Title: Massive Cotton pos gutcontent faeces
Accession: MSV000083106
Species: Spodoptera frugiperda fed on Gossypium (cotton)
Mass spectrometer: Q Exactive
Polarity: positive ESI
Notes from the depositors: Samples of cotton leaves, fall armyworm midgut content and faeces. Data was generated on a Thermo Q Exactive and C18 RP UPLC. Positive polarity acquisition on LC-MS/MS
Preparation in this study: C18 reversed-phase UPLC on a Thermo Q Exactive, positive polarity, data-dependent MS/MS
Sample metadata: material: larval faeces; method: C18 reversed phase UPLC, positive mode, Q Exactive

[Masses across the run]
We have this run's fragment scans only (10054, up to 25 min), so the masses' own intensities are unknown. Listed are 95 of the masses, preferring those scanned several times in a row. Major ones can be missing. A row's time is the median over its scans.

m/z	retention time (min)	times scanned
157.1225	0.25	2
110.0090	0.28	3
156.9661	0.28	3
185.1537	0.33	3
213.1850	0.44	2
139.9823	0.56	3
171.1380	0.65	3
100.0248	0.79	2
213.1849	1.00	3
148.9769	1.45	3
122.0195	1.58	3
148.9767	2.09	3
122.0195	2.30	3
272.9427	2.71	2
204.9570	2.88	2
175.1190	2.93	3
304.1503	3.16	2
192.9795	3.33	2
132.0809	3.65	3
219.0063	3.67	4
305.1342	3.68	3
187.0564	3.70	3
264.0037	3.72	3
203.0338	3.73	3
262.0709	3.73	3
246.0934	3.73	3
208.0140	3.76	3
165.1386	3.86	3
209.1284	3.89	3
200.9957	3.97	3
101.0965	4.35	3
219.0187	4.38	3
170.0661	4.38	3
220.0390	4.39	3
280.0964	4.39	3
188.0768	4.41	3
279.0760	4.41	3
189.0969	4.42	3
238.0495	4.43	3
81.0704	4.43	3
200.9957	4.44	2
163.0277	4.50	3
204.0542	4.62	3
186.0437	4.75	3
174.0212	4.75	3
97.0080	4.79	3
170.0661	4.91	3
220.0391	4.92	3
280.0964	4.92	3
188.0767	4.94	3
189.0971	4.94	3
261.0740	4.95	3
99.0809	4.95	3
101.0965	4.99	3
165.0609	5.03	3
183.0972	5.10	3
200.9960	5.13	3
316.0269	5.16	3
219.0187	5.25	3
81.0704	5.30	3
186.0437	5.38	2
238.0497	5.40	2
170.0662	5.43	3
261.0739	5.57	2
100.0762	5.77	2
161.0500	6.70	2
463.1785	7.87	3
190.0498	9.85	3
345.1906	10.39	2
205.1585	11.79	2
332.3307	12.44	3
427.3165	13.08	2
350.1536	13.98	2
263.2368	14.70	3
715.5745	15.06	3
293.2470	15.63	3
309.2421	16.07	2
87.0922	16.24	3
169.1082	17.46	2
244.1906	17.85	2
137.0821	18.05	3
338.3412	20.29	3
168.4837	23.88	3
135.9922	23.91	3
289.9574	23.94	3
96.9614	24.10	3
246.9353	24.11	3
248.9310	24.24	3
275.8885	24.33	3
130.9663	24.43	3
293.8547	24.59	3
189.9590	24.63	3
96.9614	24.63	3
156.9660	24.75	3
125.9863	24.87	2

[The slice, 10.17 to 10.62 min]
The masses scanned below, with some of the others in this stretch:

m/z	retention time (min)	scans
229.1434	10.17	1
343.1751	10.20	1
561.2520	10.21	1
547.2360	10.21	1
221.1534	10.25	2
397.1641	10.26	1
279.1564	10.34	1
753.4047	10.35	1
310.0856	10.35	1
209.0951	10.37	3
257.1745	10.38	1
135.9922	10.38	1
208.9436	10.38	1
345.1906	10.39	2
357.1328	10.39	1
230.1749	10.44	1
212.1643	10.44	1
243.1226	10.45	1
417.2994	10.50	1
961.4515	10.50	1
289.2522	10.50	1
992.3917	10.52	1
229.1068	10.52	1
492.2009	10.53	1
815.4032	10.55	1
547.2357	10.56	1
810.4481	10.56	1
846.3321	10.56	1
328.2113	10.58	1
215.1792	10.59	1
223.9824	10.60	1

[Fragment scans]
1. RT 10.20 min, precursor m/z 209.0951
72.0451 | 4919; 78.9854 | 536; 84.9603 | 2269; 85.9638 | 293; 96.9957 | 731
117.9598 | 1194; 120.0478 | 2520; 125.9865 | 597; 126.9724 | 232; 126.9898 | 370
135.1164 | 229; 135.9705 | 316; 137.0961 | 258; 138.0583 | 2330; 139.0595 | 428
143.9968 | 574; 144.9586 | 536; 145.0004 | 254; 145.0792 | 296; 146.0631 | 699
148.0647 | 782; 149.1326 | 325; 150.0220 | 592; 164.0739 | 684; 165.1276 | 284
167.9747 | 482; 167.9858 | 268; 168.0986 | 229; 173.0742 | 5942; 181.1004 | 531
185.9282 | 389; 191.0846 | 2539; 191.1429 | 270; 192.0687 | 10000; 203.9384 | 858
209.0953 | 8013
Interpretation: Tentative composition C7H17N2O3S+. The call may need more than this one scan.
Fragment ions:
- 72.0451 C3H6NO+
- 78.9854 CH3O2S+
- 96.9957 CH5O3S+
- 120.0478 C4H10NOS+
- 138.0583 C4H12NO2S+
- 146.0631 C6H12NOS+
- 150.0220 C4H8NO3S+
- 164.0739 C6H14NO2S+
- 173.0742 C7H13N2OS+
- 181.1004 C6H17N2O2S+
- 191.0846 C7H15N2O2S+
- 192.0687 C7H14NO3S+
- 209.0953 C7H17N2O3S+ precursor

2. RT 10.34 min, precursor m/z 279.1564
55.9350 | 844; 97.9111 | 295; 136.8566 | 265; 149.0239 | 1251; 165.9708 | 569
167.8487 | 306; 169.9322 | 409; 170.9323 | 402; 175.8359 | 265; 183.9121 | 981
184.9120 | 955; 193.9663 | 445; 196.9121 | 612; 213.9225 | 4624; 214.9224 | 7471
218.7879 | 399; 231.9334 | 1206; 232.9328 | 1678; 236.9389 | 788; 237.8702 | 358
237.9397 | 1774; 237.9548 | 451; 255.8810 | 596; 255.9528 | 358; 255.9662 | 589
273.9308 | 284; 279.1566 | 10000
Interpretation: Composition C14H24NaO4+; not identified further. This ion alone may not settle the call. Some main peaks are unassigned, so the spectrum may be mixed.

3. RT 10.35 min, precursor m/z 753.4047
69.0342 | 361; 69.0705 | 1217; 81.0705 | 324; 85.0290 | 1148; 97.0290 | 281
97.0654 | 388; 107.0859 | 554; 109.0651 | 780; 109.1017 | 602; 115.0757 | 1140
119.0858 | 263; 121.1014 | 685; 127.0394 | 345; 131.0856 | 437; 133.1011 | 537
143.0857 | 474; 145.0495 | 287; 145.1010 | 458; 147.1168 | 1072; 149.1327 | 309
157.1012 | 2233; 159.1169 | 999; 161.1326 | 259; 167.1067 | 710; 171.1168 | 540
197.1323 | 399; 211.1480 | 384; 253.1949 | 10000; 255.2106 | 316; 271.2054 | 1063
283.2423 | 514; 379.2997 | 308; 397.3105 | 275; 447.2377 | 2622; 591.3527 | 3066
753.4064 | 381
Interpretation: C39H61O14+; most likely C39H60O14 as [M+H]+. No structure assigned. Class: Steroids and steroid derivatives.
Fragment ions:
- 69.0705 C5H9+
- 85.0290 C4H5O2+
- 107.0859 C8H11+
- 109.0651 C7H9O+
- 109.1017 C8H13+
- 115.0757 C6H11O2+
- 121.1014 C9H13+
- 131.0856 C10H11+
- 133.1011 C10H13+
- 143.0857 C11H11+
- 145.1010 C11H13+
- 147.1168 C11H15+
- 157.1012 C12H13+
- 159.1169 C12H15+
- 167.1067 C10H15O2+
- 171.1168 C13H15+
- 253.1949 C19H25+
- 283.2423 C21H31+
- 447.2377 C25H35O7+
- 591.3527 C33H51O9+
- 753.4064 C39H61O14+ precursor

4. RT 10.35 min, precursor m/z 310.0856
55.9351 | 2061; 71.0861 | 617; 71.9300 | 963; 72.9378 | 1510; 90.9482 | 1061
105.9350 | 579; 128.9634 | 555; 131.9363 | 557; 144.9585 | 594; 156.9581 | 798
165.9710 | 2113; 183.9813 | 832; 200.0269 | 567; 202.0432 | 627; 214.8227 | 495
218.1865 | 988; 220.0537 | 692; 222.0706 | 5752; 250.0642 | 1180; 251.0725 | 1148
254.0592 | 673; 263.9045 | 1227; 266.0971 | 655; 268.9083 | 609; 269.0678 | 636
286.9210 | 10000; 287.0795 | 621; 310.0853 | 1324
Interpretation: Tentative composition C13H16N3O4S+. Some main peaks are unassigned, so the spectrum may be mixed.

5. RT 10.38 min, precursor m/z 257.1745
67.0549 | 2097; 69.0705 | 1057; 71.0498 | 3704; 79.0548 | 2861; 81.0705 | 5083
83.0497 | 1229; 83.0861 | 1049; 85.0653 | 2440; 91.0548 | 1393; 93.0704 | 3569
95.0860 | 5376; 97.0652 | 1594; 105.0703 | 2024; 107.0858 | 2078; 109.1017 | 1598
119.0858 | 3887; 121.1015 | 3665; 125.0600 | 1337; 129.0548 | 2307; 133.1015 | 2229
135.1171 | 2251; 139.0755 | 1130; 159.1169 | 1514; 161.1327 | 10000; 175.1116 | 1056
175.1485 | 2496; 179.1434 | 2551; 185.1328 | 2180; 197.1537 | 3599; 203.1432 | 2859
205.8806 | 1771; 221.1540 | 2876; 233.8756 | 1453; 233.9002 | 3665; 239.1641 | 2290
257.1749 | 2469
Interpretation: Composition C14H25O4+; not identified further.
Fragment ions:
- 67.0549 C5H7+
- 69.0705 C5H9+
- 71.0498 C4H7O+
- 79.0548 C6H7+
- 81.0705 C6H9+
- 83.0497 C5H7O+
- 83.0861 C6H11+
- 85.0653 C5H9O+
- 91.0548 C7H7+
- 93.0704 C7H9+
- 95.0860 C7H11+
- 97.0652 C6H9O+
- 105.0703 C8H9+
- 107.0858 C8H11+
- 109.1017 C8H13+
- 119.0858 C9H11+
- 121.1015 C9H13+
- 125.0600 C7H9O2+
- 129.0548 C6H9O3+
- 133.1015 C10H13+
- 135.1171 C10H15+
- 139.0755 C8H11O2+
- 159.1169 C12H15+
- 161.1327 C12H17+
- 175.1116 C12H15O+
- 175.1485 C13H19+
- 179.1434 C12H19O+
- 185.1328 C14H17+
- 197.1537 C12H21O2+
- 203.1432 C14H19O+
- 221.1540 C14H21O2+
- 239.1641 C14H23O3+
- 257.1749 C14H25O4+ precursor

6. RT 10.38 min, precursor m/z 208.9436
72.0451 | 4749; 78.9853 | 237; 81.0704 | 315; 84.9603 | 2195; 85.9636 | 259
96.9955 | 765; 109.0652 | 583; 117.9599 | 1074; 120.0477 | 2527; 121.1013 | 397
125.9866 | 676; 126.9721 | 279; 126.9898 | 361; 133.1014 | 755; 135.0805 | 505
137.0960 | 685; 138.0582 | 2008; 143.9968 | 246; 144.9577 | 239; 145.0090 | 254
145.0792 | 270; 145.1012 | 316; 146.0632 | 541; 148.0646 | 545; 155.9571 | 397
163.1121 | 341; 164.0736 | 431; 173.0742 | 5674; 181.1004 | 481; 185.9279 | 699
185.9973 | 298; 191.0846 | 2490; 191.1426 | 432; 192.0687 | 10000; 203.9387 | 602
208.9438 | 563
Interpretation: Unknown.

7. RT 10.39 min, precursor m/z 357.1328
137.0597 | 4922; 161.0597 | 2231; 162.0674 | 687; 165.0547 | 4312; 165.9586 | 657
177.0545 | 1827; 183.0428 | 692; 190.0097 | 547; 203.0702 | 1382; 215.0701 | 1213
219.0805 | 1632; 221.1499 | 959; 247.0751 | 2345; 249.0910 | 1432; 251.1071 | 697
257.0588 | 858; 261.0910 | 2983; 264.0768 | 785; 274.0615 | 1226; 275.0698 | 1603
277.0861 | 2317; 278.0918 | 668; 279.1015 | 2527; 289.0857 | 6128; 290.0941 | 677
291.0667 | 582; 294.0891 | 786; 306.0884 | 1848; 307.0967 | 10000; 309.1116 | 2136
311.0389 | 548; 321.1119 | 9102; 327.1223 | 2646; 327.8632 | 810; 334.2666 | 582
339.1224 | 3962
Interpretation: [M+H]+ of C20H20O6; a weak lead is Balanophonin, COc1cc(C2Oc3c(OC)cc(C=CC=O)cc3C2CO)ccc1O or something close to it.
Fragment ions:
- 137.0597 C8H9O2+
- 161.0597 C10H9O2+
- 165.0547 C9H9O3+
- 177.0545 C10H9O3+
- 203.0702 C12H11O3+
- 215.0701 C13H11O3+
- 219.0805 C16H11O+
- 249.0910 C17H13O2+
- 251.1071 C17H15O2+
- 261.0910 C18H13O2+
- 277.0861 C18H13O3+
- 279.1015 C18H15O3+
- 291.0667 C18H11O4+
- 307.0967 C19H15O4+
Structure candidates for C20H20O6 [M+H]+, most likely first:
- Balanophonin, COc1cc(C2Oc3c(OC)cc(C=CC=O)cc3C2CO)ccc1O: 0.43
- COc1cc2c(cc1O)-c1c(OC)cc(C=CC=O)cc1C(CO)C2O: 0.04
- other: 0.53

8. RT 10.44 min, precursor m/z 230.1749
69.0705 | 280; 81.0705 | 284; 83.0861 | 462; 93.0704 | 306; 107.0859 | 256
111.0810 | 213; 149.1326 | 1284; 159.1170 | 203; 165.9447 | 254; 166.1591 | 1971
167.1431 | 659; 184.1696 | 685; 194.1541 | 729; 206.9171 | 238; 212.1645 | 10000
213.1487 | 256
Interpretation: C12H24NO3+; most likely C12H23NO3 as [M+H]+. No structure assigned.
Fragment ions:
- 83.0861 C6H11+
- 149.1326 C11H17+
- 166.1591 C11H20N+
- 167.1431 C11H19O+
- 184.1696 C11H22NO+
- 194.1541 C12H20NO+
- 212.1645 C12H22NO2+
Structure candidates for C12H23NO3 [M+H]+, most likely first:
- 12-amino-12-oxododecanoic acid, NC(=O)CCCCCCCCCCC(=O)O (in silico): 0.21
- other: 0.79

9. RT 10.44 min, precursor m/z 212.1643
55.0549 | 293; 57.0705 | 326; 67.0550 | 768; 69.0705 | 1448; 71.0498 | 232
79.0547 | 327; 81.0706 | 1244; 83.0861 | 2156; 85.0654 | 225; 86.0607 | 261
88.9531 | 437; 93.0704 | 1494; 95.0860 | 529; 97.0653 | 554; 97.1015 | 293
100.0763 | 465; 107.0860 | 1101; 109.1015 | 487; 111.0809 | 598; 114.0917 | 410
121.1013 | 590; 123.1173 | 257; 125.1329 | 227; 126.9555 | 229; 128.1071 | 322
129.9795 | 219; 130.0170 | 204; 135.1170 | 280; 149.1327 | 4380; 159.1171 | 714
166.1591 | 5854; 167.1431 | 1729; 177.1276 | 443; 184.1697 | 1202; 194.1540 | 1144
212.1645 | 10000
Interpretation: Appears at about the same time as scan 8, and together they fit one molecule, C12H23NO3, as [M+H]+ there and [M+H-H2O]+ here. That would make the ion C12H22NO2+.
Fragment ions:
- 55.0549 C4H7+
- 57.0705 C4H9+
- 67.0550 C5H7+
- 69.0705 C5H9+
- 79.0547 C6H7+
- 81.0706 C6H9+
- 83.0861 C6H11+
- 86.0607 C4H8NO+
- 93.0704 C7H9+
- 95.0860 C7H11+
- 97.0653 C6H9O+
- 97.1015 C7H13+
- 100.0763 C5H10NO+
- 107.0860 C8H11+
- 109.1015 C8H13+
- 111.0809 C7H11O+
- 114.0917 C6H12NO+
- 121.1013 C9H13+
- 123.1173 C9H15+
- 128.1071 C7H14NO+
- 135.1170 C10H15+
- 149.1327 C11H17+
- 159.1171 C12H15+
- 166.1591 C11H20N+
- 167.1431 C11H19O+
- 177.1276 C12H17O+
- 184.1697 C11H22NO+
- 194.1540 C12H20NO+
- 212.1645 C12H22NO2+ precursor

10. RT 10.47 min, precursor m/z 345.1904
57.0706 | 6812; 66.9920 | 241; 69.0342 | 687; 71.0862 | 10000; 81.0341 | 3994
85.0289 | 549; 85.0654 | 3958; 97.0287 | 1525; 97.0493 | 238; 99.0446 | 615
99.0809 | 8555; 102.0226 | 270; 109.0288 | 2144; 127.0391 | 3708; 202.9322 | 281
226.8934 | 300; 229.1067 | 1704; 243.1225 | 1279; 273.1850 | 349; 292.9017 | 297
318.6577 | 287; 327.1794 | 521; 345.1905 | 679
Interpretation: Composition C17H29O7+; not identified further.
Fragment ions:
- 57.0706 C4H9+
- 69.0342 C4H5O+
- 71.0862 C5H11+
- 81.0341 C5H5O+
- 85.0289 C4H5O2+
- 85.0654 C5H9O+
- 97.0287 C5H5O2+
- 99.0446 C5H7O2+
- 99.0809 C6H11O+
- 109.0288 C6H5O2+
- 127.0391 C6H7O3+
- 243.1225 C12H19O5+
- 345.1905 C17H29O7+ precursor

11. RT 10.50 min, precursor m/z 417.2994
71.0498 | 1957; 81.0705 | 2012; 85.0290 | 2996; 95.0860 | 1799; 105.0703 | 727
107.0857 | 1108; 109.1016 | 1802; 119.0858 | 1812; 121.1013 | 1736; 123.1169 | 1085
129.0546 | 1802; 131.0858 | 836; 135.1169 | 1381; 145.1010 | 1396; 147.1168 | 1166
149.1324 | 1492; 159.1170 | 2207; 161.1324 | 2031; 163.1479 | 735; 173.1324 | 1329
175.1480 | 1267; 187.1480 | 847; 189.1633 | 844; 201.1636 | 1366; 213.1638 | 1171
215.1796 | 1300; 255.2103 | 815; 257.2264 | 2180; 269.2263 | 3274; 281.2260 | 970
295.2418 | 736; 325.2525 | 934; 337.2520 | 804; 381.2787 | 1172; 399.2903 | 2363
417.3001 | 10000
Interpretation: Composition C26H41O4+; not identified further.
Fragment ions:
- 71.0498 C4H7O+
- 81.0705 C6H9+
- 85.0290 C4H5O2+
- 95.0860 C7H11+
- 105.0703 C8H9+
- 107.0857 C8H11+
- 109.1016 C8H13+
- 119.0858 C9H11+
- 121.1013 C9H13+
- 123.1169 C9H15+
- 129.0546 C6H9O3+
- 131.0858 C10H11+
- 135.1169 C10H15+
- 145.1010 C11H13+
- 147.1168 C11H15+
- 149.1324 C11H17+
- 159.1170 C12H15+
- 161.1324 C12H17+
- 163.1479 C12H19+
- 173.1324 C13H17+
- 175.1480 C13H19+
- 187.1480 C14H19+
- 201.1636 C15H21+
- 213.1638 C16H21+
- 215.1796 C16H23+
- 257.2264 C19H29+
- 269.2263 C20H29+
- 325.2525 C23H33O+
- 381.2787 C26H37O2+
- 399.2903 C26H39O3+
- 417.3001 C26H41O4+ precursor

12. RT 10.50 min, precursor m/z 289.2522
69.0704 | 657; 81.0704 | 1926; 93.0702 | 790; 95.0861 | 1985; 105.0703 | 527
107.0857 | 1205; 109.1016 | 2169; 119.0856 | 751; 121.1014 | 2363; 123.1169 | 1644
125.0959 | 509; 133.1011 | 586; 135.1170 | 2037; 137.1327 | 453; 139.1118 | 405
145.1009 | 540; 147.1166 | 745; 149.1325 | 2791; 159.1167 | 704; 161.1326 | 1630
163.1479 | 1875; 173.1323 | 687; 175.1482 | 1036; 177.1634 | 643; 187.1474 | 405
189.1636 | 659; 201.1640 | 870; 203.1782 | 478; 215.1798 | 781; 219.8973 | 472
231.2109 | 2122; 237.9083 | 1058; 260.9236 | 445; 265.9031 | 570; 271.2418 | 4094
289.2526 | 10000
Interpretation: Composition C20H33O+; not identified further.
Fragment ions:
- 69.0704 C5H9+
- 81.0704 C6H9+
- 93.0702 C7H9+
- 95.0861 C7H11+
- 105.0703 C8H9+
- 107.0857 C8H11+
- 109.1016 C8H13+
- 119.0856 C9H11+
- 121.1014 C9H13+
- 123.1169 C9H15+
- 125.0959 C8H13O+
- 133.1011 C10H13+
- 135.1170 C10H15+
- 137.1327 C10H17+
- 139.1118 C9H15O+
- 145.1009 C11H13+
- 147.1166 C11H15+
- 149.1325 C11H17+
- 159.1167 C12H15+
- 161.1326 C12H17+
- 163.1479 C12H19+
- 173.1323 C13H17+
- 175.1482 C13H19+
- 177.1634 C13H21+
- 189.1636 C14H21+
- 201.1640 C15H21+
- 215.1798 C16H23+
- 231.2109 C17H27+
- 289.2526 C20H33O+ precursor

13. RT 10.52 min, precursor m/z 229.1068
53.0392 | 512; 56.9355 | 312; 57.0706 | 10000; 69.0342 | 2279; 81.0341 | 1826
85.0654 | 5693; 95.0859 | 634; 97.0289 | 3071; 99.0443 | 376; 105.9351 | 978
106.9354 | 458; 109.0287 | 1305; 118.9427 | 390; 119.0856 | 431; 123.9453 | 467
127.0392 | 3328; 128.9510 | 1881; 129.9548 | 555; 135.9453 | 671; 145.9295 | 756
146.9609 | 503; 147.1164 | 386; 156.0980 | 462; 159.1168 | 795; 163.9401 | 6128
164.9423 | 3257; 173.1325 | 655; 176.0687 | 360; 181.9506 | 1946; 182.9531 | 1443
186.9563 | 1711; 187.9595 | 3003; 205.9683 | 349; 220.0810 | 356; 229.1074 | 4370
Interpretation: Composition C11H17O5+; not identified further.
Fragment ions:
- 53.0392 C4H5+
- 57.0706 C4H9+
- 69.0342 C4H5O+
- 81.0341 C5H5O+
- 85.0654 C5H9O+
- 95.0859 C7H11+
- 97.0289 C5H5O2+
- 109.0287 C6H5O2+
- 119.0856 C9H11+
- 127.0392 C6H7O3+
- 229.1074 C11H17O5+ precursor
Structure candidates for C11H20O7 [M+H-2H2O]+, most likely first:
- CC(C)CC(=O)OC1C(O)C(O)C(O)C(O)C1O (in silico): 0.08
- CCC(C)C(=O)OC1C(O)C(O)C(O)C(O)C1O (in silico): 0.03
- other: 0.89

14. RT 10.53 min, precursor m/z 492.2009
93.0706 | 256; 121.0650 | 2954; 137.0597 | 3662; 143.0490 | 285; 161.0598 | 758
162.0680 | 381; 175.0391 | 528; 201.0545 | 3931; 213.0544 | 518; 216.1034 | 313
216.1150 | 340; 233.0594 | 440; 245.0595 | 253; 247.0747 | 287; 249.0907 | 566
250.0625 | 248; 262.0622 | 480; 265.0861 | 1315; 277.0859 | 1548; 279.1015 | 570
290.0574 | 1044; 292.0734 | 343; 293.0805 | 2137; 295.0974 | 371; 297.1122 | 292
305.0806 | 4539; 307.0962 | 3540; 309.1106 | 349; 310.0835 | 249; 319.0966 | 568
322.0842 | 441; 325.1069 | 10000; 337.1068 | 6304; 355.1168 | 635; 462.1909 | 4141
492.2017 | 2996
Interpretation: Tentatively COc1cc(C2Oc3c(OC)cc(C=CC(=O)NCCc4ccc(O)cc4)cc3C2CO)ccc1O (C28H29NO7, [M+H]+).
Fragment ions:
- 121.0650 C8H9O+
- 137.0597 C8H9O2+
- 161.0598 C10H9O2+
- 175.0391 C10H7O3+
- 201.0545 C12H9O3+
- 213.0544 C13H9O3+
- 233.0594 C16H9O2+
- 265.0861 C17H13O3+
- 277.0859 C18H13O3+
- 279.1015 C18H15O3+
- 290.0574 C18H10O4+•
- 319.0966 C20H15O4+
- 325.1069 C19H17O5+
- 462.1909 C27H28NO6+
- 492.2017 C28H30NO7+ precursor
Structure candidates for C28H29NO7 [M+H]+, most likely first:
- COc1cc(C2Oc3c(OC)cc(C=CC(=O)NCCc4ccc(O)cc4)cc3C2CO)ccc1O: 0.54
- other: 0.46

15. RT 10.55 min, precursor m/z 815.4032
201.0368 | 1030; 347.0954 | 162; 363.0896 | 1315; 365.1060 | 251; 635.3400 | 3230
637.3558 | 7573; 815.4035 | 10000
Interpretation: [M+Na]+ of C38H64O17; a weak lead is Lyciumoside II, C=CC(C)(CCC=C(C)CCC=C(C)CCC=C(C)COC1OC(CO)C(O)C(O)C1OC1OC(CO)C(O)C(O)C1O)OC1OC(CO)C(O)C(O)C1O or something close to it. Class: Prenol lipids. This ion alone may not settle the call.
Fragment ions:
- 201.0368 C6H10NaO6+
- 363.0896 C12H20NaO11+
- 635.3400 C32H52NaO11+
- 637.3558 C32H54NaO11+
- 815.4035 C38H64NaO17+ precursor

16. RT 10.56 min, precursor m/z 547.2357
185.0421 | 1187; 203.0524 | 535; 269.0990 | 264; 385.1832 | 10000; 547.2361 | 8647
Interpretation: Tentative composition C23H40NaO13+.
Fragment ions:
- 185.0421 C6H10NaO5+
- 203.0524 C6H12NaO6+
- 385.1832 C17H30NaO8+
- 547.2361 C23H40NaO13+ precursor

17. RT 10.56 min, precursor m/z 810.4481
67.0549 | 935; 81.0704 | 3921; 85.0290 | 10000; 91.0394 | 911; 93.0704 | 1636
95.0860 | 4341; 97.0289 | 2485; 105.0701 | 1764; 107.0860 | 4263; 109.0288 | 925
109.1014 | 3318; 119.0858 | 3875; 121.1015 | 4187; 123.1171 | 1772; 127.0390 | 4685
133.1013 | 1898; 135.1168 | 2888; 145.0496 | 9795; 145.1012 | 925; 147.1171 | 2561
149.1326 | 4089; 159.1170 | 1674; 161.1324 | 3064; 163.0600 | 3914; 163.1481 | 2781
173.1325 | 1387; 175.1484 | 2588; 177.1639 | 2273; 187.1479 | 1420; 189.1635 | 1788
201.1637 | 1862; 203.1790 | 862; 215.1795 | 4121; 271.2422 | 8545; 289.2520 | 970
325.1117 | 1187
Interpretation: Appears at about the same time as scan 15, and together they fit one molecule, C38H64O17, as [M+Na]+ there and [M+NH4]+ here. [M+NH4]+ of C38H64O17; probably Lyciumoside II, C=CC(C)(CCC=C(C)CCC=C(C)CCC=C(C)COC1OC(CO)C(O)C(O)C1OC1OC(CO)C(O)C(O)C1O)OC1OC(CO)C(O)C(O)C1O or a near isomer. Class: Prenol lipids.
Fragment ions:
- 67.0549 C5H7+
- 81.0704 C6H9+
- 85.0290 C4H5O2+
- 91.0394 C3H7O3+
- 93.0704 C7H9+
- 95.0860 C7H11+
- 97.0289 C5H5O2+
- 105.0701 C8H9+
- 107.0860 C8H11+
- 109.0288 C6H5O2+
- 109.1014 C8H13+
- 119.0858 C9H11+
- 121.1015 C9H13+
- 123.1171 C9H15+
- 127.0390 C6H7O3+
- 133.1013 C10H13+
- 135.1168 C10H15+
- 145.0496 C6H9O4+
- 145.1012 C11H13+
- 147.1171 C11H15+
- 149.1326 C11H17+
- 159.1170 C12H15+
- 161.1324 C12H17+
- 163.0600 C6H11O5+
- 163.1481 C12H19+
- 173.1325 C13H17+
- 175.1484 C13H19+
- 177.1639 C13H21+
- 187.1479 C14H19+
- 189.1635 C14H21+
- 201.1637 C15H21+
- 215.1795 C16H23+
- 271.2422 C20H31+
- 325.1117 C22H15NO2+•

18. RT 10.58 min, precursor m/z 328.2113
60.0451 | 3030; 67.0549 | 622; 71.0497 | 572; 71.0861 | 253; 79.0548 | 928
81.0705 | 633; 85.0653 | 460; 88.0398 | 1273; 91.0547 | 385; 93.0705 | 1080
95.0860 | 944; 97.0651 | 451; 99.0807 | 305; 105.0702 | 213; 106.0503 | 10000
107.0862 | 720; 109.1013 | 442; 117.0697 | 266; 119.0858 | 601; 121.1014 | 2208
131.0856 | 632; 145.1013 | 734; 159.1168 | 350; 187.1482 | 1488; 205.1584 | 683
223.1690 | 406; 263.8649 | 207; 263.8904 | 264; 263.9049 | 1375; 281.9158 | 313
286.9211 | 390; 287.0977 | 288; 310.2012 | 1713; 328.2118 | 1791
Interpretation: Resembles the [M+H]+ spectrum of 3-hydroxytetradecanoyl serine (CCCCCCCCCCCC(O)CC(=O)NC(CO)C(=O)O, m/z 332.2431); the precursor differs by -H4. 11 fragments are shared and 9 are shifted. That gives C17H29NO5 ([M+H]+). The scaffold is a hypothesis.
Fragment ions:
- 60.0451 C2H6NO+
- 67.0549 C5H7+
- 71.0861 C5H11+
- 79.0548 C6H7+
- 81.0705 C6H9+
- 88.0398 C3H6NO2+
- 91.0547 C7H7+
- 93.0705 C7H9+
- 95.0860 C7H11+
- 97.0651 C6H9O+
- 105.0702 C8H9+
- 106.0503 C3H8NO3+
- 107.0862 C8H11+
- 109.1013 C8H13+
- 117.0697 C9H9+
- 119.0858 C9H11+
- 121.1014 C9H13+
- 131.0856 C10H11+
- 159.1168 C12H15+
- 187.1482 C14H19+
- 205.1584 C14H21O+
- 310.2012 C17H28NO4+
- 328.2118 C17H30NO5+ precursor

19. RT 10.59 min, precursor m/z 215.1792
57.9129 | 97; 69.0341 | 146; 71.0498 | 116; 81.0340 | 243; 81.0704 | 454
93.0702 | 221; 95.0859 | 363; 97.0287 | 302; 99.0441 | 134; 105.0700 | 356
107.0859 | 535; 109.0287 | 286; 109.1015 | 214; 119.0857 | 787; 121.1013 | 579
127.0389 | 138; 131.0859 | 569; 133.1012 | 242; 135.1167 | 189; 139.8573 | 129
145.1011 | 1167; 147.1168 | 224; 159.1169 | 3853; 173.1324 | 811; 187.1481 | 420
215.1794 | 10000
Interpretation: Composition C16H23+; not identified further.
Fragment ions:
- 81.0704 C6H9+
- 93.0702 C7H9+
- 95.0859 C7H11+
- 105.0700 C8H9+
- 107.0859 C8H11+
- 109.1015 C8H13+
- 119.0857 C9H11+
- 121.1013 C9H13+
- 131.0859 C10H11+
- 133.1012 C10H13+
- 135.1167 C10H15+
- 145.1011 C11H13+
- 147.1168 C11H15+
- 159.1169 C12H15+
- 173.1324 C13H17+
- 187.1481 C14H19+
- 215.1794 C16H23+ precursor

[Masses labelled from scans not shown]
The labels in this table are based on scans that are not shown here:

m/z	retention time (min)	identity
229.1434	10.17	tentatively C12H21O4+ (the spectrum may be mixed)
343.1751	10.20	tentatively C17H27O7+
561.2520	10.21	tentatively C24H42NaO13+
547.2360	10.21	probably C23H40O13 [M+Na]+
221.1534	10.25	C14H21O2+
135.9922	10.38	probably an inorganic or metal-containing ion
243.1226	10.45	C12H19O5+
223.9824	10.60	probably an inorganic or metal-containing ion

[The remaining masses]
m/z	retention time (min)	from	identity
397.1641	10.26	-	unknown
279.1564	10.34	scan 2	probably C14H24NaO4+ (the spectrum may be mixed)
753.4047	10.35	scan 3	probably C39H60O14 [M+H]+
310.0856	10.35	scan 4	tentatively C13H16N3O4S+ (the spectrum may be mixed)
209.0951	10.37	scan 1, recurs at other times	tentatively C7H17N2O3S+ (perhaps background, or a peak's tail)
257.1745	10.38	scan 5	C14H25O4+
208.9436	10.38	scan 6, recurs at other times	unknown (perhaps background, or a peak's tail)
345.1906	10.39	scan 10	C17H29O7+
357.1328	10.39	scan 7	tentatively Balanophonin or an isomer, C20H20O6 [M+H]+
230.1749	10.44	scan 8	probably C12H23NO3 [M+H]+
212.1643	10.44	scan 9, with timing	probably [M+H-H2O]+ of the molecule that gives 230.1749 (C12H23NO3)
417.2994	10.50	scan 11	C26H41O4+
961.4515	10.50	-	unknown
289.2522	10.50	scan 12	C20H33O+
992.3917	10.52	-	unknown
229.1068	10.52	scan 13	C11H17O5+
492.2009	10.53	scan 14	tentatively COc1cc(C2Oc3c(OC)cc(C=CC(=O)NCCc4ccc(O)cc4)cc3C2CO)ccc1O, C28H29NO7 [M+H]+
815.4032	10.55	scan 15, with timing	probably [M+Na]+ of the molecule that gives 810.4481 (likely Lyciumoside II or an isomer)
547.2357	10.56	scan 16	tentatively C23H40NaO13+
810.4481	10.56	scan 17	likely Lyciumoside II or an isomer, C38H64O17 [M+NH4]+
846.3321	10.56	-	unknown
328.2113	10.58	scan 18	probably C17H29NO5 [M+H]+
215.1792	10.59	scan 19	C16H23+

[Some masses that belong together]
- At 10.44 min, 2 masses probably come from one molecule, C12H23NO3: 230.1749 [M+H]+ and 212.1643 [M+H-H2O]+.
- At 10.56 min, 2 masses probably come from one molecule, likely Lyciumoside II or an isomer (C38H64O17): 810.4481 [M+NH4]+ and 815.4032 [M+Na]+.